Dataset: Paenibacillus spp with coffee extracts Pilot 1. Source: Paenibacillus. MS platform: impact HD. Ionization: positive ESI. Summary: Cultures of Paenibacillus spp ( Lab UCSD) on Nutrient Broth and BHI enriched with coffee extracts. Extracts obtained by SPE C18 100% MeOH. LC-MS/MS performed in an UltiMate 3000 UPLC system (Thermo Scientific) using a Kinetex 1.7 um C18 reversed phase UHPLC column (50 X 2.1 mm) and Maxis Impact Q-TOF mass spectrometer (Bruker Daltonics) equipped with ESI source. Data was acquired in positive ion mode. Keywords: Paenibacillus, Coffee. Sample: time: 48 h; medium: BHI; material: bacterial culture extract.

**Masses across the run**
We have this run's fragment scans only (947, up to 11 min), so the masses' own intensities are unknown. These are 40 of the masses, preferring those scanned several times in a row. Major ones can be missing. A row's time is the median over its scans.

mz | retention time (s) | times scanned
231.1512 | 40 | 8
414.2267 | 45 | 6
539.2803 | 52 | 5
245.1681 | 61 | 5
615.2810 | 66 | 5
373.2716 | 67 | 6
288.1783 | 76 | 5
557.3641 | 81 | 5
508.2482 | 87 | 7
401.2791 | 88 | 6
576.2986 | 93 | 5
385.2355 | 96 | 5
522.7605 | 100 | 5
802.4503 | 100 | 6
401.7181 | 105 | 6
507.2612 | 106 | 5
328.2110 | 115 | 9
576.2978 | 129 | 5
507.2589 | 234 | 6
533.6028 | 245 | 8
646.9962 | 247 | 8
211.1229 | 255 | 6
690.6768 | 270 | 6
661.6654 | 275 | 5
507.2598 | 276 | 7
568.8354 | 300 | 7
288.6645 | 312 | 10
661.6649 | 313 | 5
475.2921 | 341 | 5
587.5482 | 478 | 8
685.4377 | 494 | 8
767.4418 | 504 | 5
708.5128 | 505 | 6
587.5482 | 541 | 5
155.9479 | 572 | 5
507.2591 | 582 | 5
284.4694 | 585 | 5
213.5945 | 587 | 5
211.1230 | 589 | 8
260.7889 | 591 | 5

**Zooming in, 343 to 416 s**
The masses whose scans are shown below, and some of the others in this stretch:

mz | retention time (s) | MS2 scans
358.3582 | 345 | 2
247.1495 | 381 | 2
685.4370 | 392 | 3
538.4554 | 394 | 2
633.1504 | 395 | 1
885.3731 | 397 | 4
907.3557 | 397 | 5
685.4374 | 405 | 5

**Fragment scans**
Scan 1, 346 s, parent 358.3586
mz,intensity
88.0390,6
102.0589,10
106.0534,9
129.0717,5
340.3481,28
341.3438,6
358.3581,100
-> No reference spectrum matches. Formula: undetermined. Losses from the precursor: H2O to 340.3481. By mass alone: 88.0390 C3H6NO2+.

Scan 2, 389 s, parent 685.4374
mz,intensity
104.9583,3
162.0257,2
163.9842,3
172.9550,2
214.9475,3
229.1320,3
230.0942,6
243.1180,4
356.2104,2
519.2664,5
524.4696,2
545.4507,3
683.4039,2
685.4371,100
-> Composition C42H63NaO4P+; not identified further. This ion alone may not settle the call.

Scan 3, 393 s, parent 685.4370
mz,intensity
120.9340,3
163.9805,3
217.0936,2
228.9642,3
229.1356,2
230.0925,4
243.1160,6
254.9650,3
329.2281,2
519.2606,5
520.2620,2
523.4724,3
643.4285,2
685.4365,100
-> Tentative composition C42H63NaO4P+. This ion alone may not settle the call.

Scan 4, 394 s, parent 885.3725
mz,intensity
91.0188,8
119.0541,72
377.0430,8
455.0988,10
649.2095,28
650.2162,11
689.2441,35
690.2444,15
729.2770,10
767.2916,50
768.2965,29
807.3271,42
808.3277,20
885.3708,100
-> Tentative composition C42H61O20+. This ion alone may not settle the call. (p = 0.70).
Assigned peaks:
- 885.3708 C42H61O20+ (precursor)
- 807.3271 C36H55O20+ (C6H6 lost)
- 768.2965 C40H48O15+•
- 767.2916 C40H47O15+
- 649.2095 C31H37O15+
- 455.0988 C23H19O10+

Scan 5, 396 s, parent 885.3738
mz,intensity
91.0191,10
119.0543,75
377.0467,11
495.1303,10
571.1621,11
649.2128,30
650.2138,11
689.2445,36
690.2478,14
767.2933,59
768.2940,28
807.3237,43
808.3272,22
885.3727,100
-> Tentative composition C42H61O20+. This ion alone may not settle the call.

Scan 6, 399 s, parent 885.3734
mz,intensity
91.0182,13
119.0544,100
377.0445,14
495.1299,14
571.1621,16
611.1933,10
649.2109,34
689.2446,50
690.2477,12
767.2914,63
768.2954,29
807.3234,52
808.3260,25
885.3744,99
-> Tentative composition C42H61O20+. This ion alone may not settle the call.

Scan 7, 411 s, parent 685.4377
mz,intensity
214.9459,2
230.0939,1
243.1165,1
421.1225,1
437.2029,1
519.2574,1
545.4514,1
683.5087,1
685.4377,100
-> Tentative composition C42H63NaO4P+. This ion alone may not settle the call.

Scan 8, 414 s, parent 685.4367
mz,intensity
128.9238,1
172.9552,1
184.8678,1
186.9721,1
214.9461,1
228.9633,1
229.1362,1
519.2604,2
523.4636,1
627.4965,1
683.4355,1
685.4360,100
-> Tentative composition C42H63NaO4P+. This ion alone may not settle the call.

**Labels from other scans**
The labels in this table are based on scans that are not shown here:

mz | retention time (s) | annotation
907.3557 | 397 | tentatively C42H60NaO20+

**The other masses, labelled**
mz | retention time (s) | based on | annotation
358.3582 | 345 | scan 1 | unknown
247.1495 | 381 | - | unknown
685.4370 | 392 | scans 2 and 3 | probably C42H63NaO4P+
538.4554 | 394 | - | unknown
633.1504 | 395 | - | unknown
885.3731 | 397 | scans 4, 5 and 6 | tentatively C42H61O20+
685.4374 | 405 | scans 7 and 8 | tentatively C42H63NaO4P+